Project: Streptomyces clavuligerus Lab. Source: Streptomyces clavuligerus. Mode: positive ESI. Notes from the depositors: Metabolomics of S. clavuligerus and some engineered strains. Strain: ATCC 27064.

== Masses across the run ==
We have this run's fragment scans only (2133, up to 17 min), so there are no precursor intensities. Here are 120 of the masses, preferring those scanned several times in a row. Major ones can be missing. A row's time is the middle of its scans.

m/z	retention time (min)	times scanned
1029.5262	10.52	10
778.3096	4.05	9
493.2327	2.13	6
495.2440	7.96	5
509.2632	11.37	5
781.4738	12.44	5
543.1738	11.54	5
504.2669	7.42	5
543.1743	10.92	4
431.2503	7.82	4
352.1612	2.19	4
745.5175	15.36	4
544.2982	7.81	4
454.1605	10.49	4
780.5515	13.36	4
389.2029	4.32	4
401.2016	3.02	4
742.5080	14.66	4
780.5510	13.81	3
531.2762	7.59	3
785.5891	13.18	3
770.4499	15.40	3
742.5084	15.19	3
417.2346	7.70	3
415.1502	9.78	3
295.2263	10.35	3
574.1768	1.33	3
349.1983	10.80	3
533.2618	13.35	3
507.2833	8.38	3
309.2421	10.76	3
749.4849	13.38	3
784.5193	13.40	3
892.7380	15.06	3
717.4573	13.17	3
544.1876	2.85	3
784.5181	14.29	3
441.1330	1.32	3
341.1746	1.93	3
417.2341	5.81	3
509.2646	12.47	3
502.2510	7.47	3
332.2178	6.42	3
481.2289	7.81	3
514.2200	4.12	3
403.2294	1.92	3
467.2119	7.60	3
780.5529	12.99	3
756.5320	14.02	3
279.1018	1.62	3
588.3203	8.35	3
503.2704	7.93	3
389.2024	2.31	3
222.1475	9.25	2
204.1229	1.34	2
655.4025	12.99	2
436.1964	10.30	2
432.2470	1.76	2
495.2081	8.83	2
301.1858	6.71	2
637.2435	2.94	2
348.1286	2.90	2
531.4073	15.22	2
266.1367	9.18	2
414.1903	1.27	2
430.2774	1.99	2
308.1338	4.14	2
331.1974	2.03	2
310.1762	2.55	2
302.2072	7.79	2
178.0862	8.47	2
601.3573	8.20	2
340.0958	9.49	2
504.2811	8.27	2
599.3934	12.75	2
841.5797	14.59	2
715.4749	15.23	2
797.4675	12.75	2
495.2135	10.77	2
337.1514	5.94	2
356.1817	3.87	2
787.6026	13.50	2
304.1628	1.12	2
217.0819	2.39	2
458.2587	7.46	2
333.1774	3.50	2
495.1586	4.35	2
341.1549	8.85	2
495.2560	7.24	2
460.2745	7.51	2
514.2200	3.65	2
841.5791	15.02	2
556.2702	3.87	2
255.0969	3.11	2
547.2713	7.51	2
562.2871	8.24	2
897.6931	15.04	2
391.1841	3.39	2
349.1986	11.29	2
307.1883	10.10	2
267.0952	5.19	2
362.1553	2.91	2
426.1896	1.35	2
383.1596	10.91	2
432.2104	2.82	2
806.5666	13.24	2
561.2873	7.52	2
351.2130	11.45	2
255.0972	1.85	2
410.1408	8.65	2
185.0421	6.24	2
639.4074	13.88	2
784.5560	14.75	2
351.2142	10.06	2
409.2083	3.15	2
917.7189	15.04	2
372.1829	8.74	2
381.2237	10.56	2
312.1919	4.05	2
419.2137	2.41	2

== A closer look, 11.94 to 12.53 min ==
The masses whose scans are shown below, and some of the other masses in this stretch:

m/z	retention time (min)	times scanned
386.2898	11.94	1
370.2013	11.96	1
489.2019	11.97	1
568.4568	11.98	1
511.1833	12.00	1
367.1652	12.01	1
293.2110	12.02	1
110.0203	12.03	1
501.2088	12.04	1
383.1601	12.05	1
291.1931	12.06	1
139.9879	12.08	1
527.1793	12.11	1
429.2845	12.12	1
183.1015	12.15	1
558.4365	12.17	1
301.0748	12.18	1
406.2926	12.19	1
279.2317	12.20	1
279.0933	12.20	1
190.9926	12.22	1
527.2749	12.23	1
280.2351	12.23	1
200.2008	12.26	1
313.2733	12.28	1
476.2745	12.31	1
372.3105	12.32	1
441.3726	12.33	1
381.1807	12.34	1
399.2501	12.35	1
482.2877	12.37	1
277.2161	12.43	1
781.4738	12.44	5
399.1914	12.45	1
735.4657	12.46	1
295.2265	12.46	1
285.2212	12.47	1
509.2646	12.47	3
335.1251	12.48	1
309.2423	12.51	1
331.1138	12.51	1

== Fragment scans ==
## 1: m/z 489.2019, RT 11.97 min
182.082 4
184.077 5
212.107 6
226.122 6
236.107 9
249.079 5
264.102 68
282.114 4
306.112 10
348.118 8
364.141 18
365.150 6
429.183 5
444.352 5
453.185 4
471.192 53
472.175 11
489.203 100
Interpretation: The ion is C28H29N2O6+.
Peak formulas, by exact mass: 182.082: C9H12NO3+; 184.077: C12H10NO+; 212.107: C14H14NO+; 236.107: C16H14NO+; 264.102: C17H14NO2+; 306.112: C19H16NO3+; 365.150: C21H21N2O4+; 429.183: C26H25N2O4+ (loss of C2H4O2); 471.192: C28H27N2O5+ (loss of H2O); 489.203: precursor

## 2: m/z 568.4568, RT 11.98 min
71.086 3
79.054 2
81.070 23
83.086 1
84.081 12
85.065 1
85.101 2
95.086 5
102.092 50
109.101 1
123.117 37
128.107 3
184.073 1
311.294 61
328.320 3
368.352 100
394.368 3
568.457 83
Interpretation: The ion is C33H62NO6+. Likely class: Fatty Acyls.
Peak formulas, by exact mass: 81.070: C6H9+; 84.081: C5H10N+; 95.086: C7H11+; 102.092: C5H12NO+; 123.117: C9H15+; 311.294: C20H39O2+; 368.352: C23H46NO2+; 568.457: precursor

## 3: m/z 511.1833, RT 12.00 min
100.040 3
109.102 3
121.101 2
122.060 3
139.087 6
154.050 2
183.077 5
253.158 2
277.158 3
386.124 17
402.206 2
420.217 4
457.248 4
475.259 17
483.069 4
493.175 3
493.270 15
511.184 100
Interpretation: The ion is C28H28N2NaO6+. Another ion of the same compound would help confirm this.
Peak formulas, by exact mass: 100.040: C4H6NO2+; 109.102: C8H13+; 121.101: C9H13+; 122.060: C7H8NO+; 139.087: C7H11N2O+; 154.050: C7H8NO3+; 183.077: C8H11N2O3+; 386.124: C21H19N2NaO4+•; 402.206: C26H28NO3+; 493.175: C28H26N2NaO5+ (loss of H2O); 511.184: precursor

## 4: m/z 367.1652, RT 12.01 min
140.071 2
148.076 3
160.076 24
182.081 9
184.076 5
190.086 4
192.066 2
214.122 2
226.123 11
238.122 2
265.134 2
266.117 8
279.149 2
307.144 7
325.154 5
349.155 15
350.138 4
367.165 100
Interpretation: Ion C21H23N2O4+, likely [M+H]+ of C21H22N2O4; structure open.
Ranked candidates for C21H22N2O4 [M+H]+: Speradine a, CC(=O)C1=C(O)C2C3C4C(=O)N(C)c5cccc(c54)CC3C(C)(C)N2C1=O: 0.12; none of these: 0.88
Peak formulas, by exact mass: 140.071: C7H10NO2+; 148.076: C9H10NO+; 160.076: C10H10NO+; 182.081: C9H12NO3+; 184.076: C12H10NO+; 190.086: C11H12NO2+; 192.066: C10H10NO3+; 214.122: C14H16NO+; 226.123: C15H16NO+; 238.122: C16H16NO+; 265.134: C17H17N2O+; 266.117: C17H16NO2+; 307.144: C19H19N2O2+ (loss of C2H4O2); 325.154: C19H21N2O3+ (loss of C2H2O); 349.155: C21H21N2O3+ (loss of H2O); 367.165: precursor

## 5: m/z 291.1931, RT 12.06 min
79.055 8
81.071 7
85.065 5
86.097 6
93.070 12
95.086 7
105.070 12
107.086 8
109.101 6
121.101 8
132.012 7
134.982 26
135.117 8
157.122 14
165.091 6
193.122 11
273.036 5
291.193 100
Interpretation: By mass alone: 157.122 C9H17O2+, 135.117 C10H15+, 121.101 C9H13+, 109.101 C8H13+, 107.086 C8H11+, 95.086 C7H11+, 93.070 C7H9+, 86.097 C5H12N+, 85.065 C5H9O+, 79.055 C6H7+. Often a marker: 86.097 (leucine or isoleucine immonium); isomers are possible. No formula scored well. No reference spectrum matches.

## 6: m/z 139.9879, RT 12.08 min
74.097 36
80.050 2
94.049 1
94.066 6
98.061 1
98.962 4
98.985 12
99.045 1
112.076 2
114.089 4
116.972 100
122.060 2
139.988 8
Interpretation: Reads as inorganic or metal-containing ion.

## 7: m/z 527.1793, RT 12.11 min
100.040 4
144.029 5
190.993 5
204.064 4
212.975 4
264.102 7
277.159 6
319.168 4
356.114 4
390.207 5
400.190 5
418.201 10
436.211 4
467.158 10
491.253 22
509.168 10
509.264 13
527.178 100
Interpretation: By mass alone: 144.029 C5H6NO4+, 100.040 C4H6NO2+. No formula scored well. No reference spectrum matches.

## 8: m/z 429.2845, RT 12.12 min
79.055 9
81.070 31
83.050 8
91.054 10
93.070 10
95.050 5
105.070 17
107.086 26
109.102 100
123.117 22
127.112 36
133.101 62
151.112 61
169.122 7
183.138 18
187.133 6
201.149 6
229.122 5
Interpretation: Ion C23H41O7+, likely [M+H]+ of C23H40O7; structure open.
Ranked candidates for C23H40O7 [M+H]+: CCCCCC(CC(O)CC(=O)OC(CC=CC(=O)OC)CCCCC)OC(C)=O (in silico): 0.06; CCCCCC1CC(OC)CC(=O)OC(CCCCC)CC(OC(C)=O)CC(=O)O1 (in silico): 0.04; none of these: 0.90
Peak formulas, by exact mass: 79.055: C6H7+; 81.070: C6H9+; 83.050: C5H7O+; 91.054: C7H7+; 93.070: C7H9+; 95.050: C6H7O+; 105.070: C8H9+; 107.086: C8H11+; 109.102: C8H13+; 123.117: C9H15+; 127.112: C8H15O+; 133.101: C10H13+; 151.112: C10H15O+; 169.122: C10H17O2+; 183.138: C11H19O2+; 187.133: C10H19O3+; 201.149: C11H21O3+

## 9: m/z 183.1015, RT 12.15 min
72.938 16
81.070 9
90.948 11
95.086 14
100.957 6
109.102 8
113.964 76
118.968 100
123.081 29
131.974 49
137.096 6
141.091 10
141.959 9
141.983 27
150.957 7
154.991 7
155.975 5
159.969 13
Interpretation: The ion is C10H15O3+. Some main peaks are unassigned, so the spectrum may be mixed.

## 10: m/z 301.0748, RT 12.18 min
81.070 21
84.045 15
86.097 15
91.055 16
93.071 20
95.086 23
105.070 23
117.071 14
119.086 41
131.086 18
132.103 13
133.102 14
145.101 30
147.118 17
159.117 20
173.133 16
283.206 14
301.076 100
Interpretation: By mass alone: 159.117 C12H15+, 147.118 C11H15+, 145.101 C11H13+, 133.102 C10H13+, 131.086 C10H11+, 119.086 C9H11+, 117.071 C9H9+, 105.070 C8H9+, 95.086 C7H11+, 81.070 C6H9+. No formula scored well. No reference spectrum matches.

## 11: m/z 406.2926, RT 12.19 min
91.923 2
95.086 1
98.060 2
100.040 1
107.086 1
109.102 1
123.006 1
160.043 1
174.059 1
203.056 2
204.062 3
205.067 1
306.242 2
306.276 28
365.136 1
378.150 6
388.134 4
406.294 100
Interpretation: Best ion formula, uncertain: C22H41NNaO4+. This scan alone may not settle the call.
Peak formulas, by exact mass: 95.086: C7H11+; 98.060: C5H8NO+; 109.102: C8H13+; 123.006: C4H4NaO3+; 306.242: C17H33NNaO2+; 306.276: C18H37NNaO+; 406.294: precursor

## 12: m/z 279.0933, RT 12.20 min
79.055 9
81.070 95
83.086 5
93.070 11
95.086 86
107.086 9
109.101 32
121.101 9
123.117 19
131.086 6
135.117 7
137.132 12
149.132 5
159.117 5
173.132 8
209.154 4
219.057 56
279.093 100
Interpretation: The ion is C18H16OP+.

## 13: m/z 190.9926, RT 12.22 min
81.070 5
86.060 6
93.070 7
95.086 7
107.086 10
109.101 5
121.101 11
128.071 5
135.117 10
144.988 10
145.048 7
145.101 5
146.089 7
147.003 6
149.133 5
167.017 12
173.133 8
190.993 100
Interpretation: Neutral losses: CO2 to 147.003, CH2O2 to 144.988. No formula scored well. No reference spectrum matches.

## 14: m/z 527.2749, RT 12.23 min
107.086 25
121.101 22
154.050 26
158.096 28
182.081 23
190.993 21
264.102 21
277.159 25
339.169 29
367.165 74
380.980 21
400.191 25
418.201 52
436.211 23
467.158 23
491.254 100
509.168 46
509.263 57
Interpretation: Ion C29H39N2O7+, likely [M+H]+ of C29H38N2O7; structure open.
Ranked candidates for C29H38N2O7 [M+H]+: 10-epi-hydroxymaltophilin, CCC1CC2CC3C4CC=CC(=O)NCCC(O)C5NC(=O)C(=C(O)C=CC4CC(=O)C3C2(O)C1C)C5=O: 0.17; none of these: 0.83
Peak formulas, by exact mass: 107.086: C8H11+; 121.101: C9H13+; 154.050: C7H8NO3+; 158.096: C11H12N+; 182.081: C9H12NO3+; 264.102: C17H14NO2+; 277.159: C20H21O+; 367.165: C21H23N2O4+; 400.191: C26H26NO3+; 418.201: C26H28NO4+; 491.254: C29H35N2O5+ (loss of 2 H2O)

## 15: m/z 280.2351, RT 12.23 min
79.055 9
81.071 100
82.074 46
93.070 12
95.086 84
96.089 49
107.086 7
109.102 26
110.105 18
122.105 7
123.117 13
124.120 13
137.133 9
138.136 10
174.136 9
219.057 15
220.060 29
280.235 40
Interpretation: The ion is C18H31O2+. What was isolated is the M+1 isotope of that ion.

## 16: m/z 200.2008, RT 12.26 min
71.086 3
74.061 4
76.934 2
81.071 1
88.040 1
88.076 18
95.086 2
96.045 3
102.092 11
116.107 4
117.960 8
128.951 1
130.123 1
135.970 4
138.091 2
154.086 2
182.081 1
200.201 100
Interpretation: Likely Dodecanamide, CCCCCCCCCCCC(N)=O or a close isomer (C12H25NO, [M+H]+).
Peak formulas, by exact mass: 71.086: C5H11+; 74.061: C3H8NO+; 81.071: C6H9+; 88.076: C4H10NO+; 95.086: C7H11+; 102.092: C5H12NO+ (loss of C7H14); 116.107: C6H14NO+ (loss of C6H12); 130.123: C7H16NO+ (loss of C5H10); 200.201: precursor

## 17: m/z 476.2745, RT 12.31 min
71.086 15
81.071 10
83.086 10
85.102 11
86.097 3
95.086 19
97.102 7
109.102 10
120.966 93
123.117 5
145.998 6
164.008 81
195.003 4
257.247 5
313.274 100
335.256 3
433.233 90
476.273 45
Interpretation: Ion C21H44NNaO7P+, likely [M+Na]+ of C21H44NO7P; structure open. Likely class: Glycerophospholipids.
Peak formulas, by exact mass: 71.086: C5H11+; 81.071: C6H9+; 83.086: C6H11+; 85.102: C6H13+; 95.086: C7H11+; 97.102: C7H13+; 109.102: C8H13+; 123.117: C9H15+; 145.998: C2H6NNaO3P+; 164.008: C2H8NNaO4P+; 195.003: C3H9NaO6P+; 257.247: C16H33O2+; 313.274: C19H37O3+; 433.233: C19H39NaO7P+ (loss of C2H5N); 476.273: precursor

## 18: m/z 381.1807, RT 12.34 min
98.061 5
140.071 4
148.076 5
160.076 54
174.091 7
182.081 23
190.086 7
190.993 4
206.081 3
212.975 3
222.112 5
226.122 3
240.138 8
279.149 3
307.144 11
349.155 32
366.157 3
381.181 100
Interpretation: Best ion formula, uncertain: C22H25N2O4+. The call may need more than this one scan.
Peak formulas, by exact mass: 98.061: C5H8NO+; 140.071: C7H10NO2+; 148.076: C9H10NO+; 160.076: C10H10NO+; 174.091: C11H12NO+; 182.081: C9H12NO3+; 190.086: C11H12NO2+; 206.081: C11H12NO3+; 222.112: C12H16NO3+; 226.122: C15H16NO+; 240.138: C16H18NO+; 279.149: C18H19N2O+; 307.144: C19H19N2O2+ (loss of C3H6O2); 349.155: C21H21N2O3+ (loss of CH4O); 381.181: precursor

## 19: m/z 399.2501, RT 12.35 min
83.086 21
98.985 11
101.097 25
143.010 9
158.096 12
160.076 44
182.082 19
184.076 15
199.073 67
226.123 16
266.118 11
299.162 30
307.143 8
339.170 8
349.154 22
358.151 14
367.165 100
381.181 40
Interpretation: Best ion formula, uncertain: C18H40O7P+. Some main peaks are unassigned, so the spectrum may be mixed.

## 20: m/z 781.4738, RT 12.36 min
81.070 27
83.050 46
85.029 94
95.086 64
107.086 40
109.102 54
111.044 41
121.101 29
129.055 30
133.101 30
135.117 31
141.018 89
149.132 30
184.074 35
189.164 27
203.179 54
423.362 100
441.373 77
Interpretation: By mass alone: 149.132 C11H17+, 141.018 C6H5O4+, 135.117 C10H15+, 133.101 C10H13+, 129.055 C6H9O3+, 121.101 C9H13+, 111.044 C6H7O2+, 109.102 C8H13+, 107.086 C8H11+, 95.086 C7H11+, 85.029 C4H5O2+, 81.070 C6H9+. No formula scored well. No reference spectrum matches.

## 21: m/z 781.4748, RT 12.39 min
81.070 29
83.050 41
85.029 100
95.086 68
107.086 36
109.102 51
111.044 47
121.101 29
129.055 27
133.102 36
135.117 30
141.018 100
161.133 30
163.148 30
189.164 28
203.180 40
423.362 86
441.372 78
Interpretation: By mass alone: 163.148 C12H19+, 161.133 C12H17+, 141.018 C6H5O4+, 135.117 C10H15+, 133.102 C10H13+, 129.055 C6H9O3+, 121.101 C9H13+, 111.044 C6H7O2+, 109.102 C8H13+, 107.086 C8H11+, 95.086 C7H11+, 85.029 C4H5O2+, 81.070 C6H9+. No formula scored well. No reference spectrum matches.

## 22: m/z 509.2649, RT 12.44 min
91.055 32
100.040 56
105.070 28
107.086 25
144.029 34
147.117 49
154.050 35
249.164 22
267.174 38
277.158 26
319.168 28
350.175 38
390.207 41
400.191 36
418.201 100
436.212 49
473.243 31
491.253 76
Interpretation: Ion C29H37N2O6+, likely [M+H]+ of C29H36N2O6; structure open.
Peak formulas, by exact mass: 91.055: C7H7+; 100.040: C4H6NO2+; 105.070: C8H9+; 107.086: C8H11+; 144.029: C5H6NO4+; 147.117: C11H15+; 154.050: C7H8NO3+; 249.164: C19H21+; 267.174: C19H23O+; 350.175: C22H24NO3+; 390.207: C25H28NO3+; 400.191: C26H26NO3+; 418.201: C26H28NO4+ (loss of C3H9NO2); 436.212: C26H30NO5+ (loss of C3H7NO); 473.243: C29H33N2O4+ (loss of 2 H2O)

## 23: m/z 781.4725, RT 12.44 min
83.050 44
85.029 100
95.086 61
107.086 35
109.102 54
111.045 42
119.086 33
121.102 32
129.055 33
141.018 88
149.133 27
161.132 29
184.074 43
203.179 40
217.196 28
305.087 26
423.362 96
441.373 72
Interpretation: By mass alone: 149.133 C11H17+, 141.018 C6H5O4+, 129.055 C6H9O3+, 121.102 C9H13+, 119.086 C9H11+, 111.045 C6H7O2+, 109.102 C8H13+, 107.086 C8H11+, 95.086 C7H11+, 85.029 C4H5O2+, 83.050 C5H7O+. No formula scored well. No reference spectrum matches.

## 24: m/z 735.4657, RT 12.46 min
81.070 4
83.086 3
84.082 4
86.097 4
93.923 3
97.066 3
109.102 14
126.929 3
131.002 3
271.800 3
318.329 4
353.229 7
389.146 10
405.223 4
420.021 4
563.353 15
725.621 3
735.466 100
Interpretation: By mass alone: 109.102 C8H13+, 86.097 C5H12N+, 83.086 C6H11+, 81.070 C6H9+. Often a marker: 86.097 (leucine or isoleucine immonium); isomers are possible. No formula scored well. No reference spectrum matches.

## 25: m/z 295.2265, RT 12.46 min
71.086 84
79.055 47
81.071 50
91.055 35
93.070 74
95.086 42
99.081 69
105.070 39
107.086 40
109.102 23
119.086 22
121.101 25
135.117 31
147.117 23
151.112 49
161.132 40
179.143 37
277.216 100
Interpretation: A weak lead: FA 18:3;O, C18H30O3, [M+H]+.
Peak formulas, by exact mass: 71.086: C5H11+; 79.055: C6H7+; 81.071: C6H9+; 91.055: C7H7+; 93.070: C7H9+; 95.086: C7H11+; 99.081: C6H11O+; 105.070: C8H9+; 107.086: C8H11+; 109.102: C8H13+; 119.086: C9H11+; 121.101: C9H13+; 135.117: C10H15+; 147.117: C11H15+; 151.112: C10H15O+; 161.132: C12H17+; 179.143: C12H19O+; 277.216: C18H29O2+ (loss of H2O)

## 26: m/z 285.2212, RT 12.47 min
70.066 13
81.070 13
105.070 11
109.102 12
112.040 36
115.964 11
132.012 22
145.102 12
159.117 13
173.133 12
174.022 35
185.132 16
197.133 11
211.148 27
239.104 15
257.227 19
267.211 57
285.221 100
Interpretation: Neutral losses: H2O to 267.211, CO to 257.227. By mass alone: 173.133 C13H17+, 159.117 C12H15+, 145.102 C11H13+, 109.102 C8H13+, 105.070 C8H9+, 81.070 C6H9+. No formula scored well. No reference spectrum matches.

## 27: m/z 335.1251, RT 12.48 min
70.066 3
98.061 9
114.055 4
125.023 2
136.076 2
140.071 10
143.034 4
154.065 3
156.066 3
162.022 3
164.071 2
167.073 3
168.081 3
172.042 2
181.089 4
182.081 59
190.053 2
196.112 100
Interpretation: By mass alone: 140.071 C7H10NO2+, 98.061 C5H8NO+. No formula scored well. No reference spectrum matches.

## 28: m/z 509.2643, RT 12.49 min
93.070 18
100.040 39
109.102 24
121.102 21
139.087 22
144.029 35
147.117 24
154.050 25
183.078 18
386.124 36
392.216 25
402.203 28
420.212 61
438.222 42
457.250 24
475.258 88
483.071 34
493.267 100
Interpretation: The ion is C29H37N2O6+.

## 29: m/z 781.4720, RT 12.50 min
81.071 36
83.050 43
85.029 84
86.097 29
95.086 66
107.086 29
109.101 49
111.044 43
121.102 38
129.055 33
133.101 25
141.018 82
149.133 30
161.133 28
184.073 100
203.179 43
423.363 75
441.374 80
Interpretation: By mass alone: 161.133 C12H17+, 149.133 C11H17+, 141.018 C6H5O4+, 133.101 C10H13+, 129.055 C6H9O3+, 121.102 C9H13+, 111.044 C6H7O2+, 109.101 C8H13+, 107.086 C8H11+, 95.086 C7H11+, 83.050 C5H7O+. No formula scored well. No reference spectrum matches.

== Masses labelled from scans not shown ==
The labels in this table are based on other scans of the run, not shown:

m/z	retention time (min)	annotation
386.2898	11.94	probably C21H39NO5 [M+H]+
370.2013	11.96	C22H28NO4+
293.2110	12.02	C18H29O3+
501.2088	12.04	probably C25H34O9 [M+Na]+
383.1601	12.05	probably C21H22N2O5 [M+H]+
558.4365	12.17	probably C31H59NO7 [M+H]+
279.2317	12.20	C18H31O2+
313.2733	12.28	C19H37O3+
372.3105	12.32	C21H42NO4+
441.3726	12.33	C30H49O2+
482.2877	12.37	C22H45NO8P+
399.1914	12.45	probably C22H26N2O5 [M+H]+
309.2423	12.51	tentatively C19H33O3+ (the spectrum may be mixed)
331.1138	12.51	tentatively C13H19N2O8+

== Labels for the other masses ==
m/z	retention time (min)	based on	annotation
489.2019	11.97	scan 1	C28H29N2O6+
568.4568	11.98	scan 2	C33H62NO6+
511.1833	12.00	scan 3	probably C28H28N2NaO6+
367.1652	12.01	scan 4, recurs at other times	probably C21H22N2O4 [M+H]+ (perhaps background, or a peak's tail)
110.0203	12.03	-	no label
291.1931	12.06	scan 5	no label
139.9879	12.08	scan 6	probably an inorganic or metal-containing ion
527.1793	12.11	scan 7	no label
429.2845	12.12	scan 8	probably C23H40O7 [M+H]+
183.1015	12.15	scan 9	probably C10H15O3+ (the spectrum may be mixed)
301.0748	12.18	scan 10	no label
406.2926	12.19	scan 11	tentatively C22H41NNaO4+
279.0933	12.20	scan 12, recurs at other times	probably C18H16OP+ (perhaps background, or a peak's tail)
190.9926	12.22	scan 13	no label
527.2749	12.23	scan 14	probably C29H38N2O7 [M+H]+
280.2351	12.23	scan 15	perhaps an isotope peak of C18H31O2+
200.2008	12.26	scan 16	likely Dodecanamide or an isomer, C12H25NO [M+H]+, usually a lab contaminant
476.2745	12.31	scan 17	probably C21H44NO7P [M+Na]+
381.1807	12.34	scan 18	tentatively C22H25N2O4+
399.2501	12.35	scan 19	tentatively C18H40O7P+ (the spectrum may be mixed)
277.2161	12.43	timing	probably [M+H-H2O]+ of the molecule that gives 295.2265 (tentatively FA 18:3;O)
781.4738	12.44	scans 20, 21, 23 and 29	no label
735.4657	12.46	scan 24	no label
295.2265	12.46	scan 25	tentatively FA 18:3;O, C18H30O3 [M+H]+
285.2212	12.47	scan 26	no label
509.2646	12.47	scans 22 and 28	probably C29H36N2O6 [M+H]+
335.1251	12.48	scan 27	no label

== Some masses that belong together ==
- At 12.46 min, 2 masses probably come from one molecule, tentatively FA 18:3;O (C18H30O3): 295.2265 [M+H]+ and 277.2161 [M+H-H2O]+.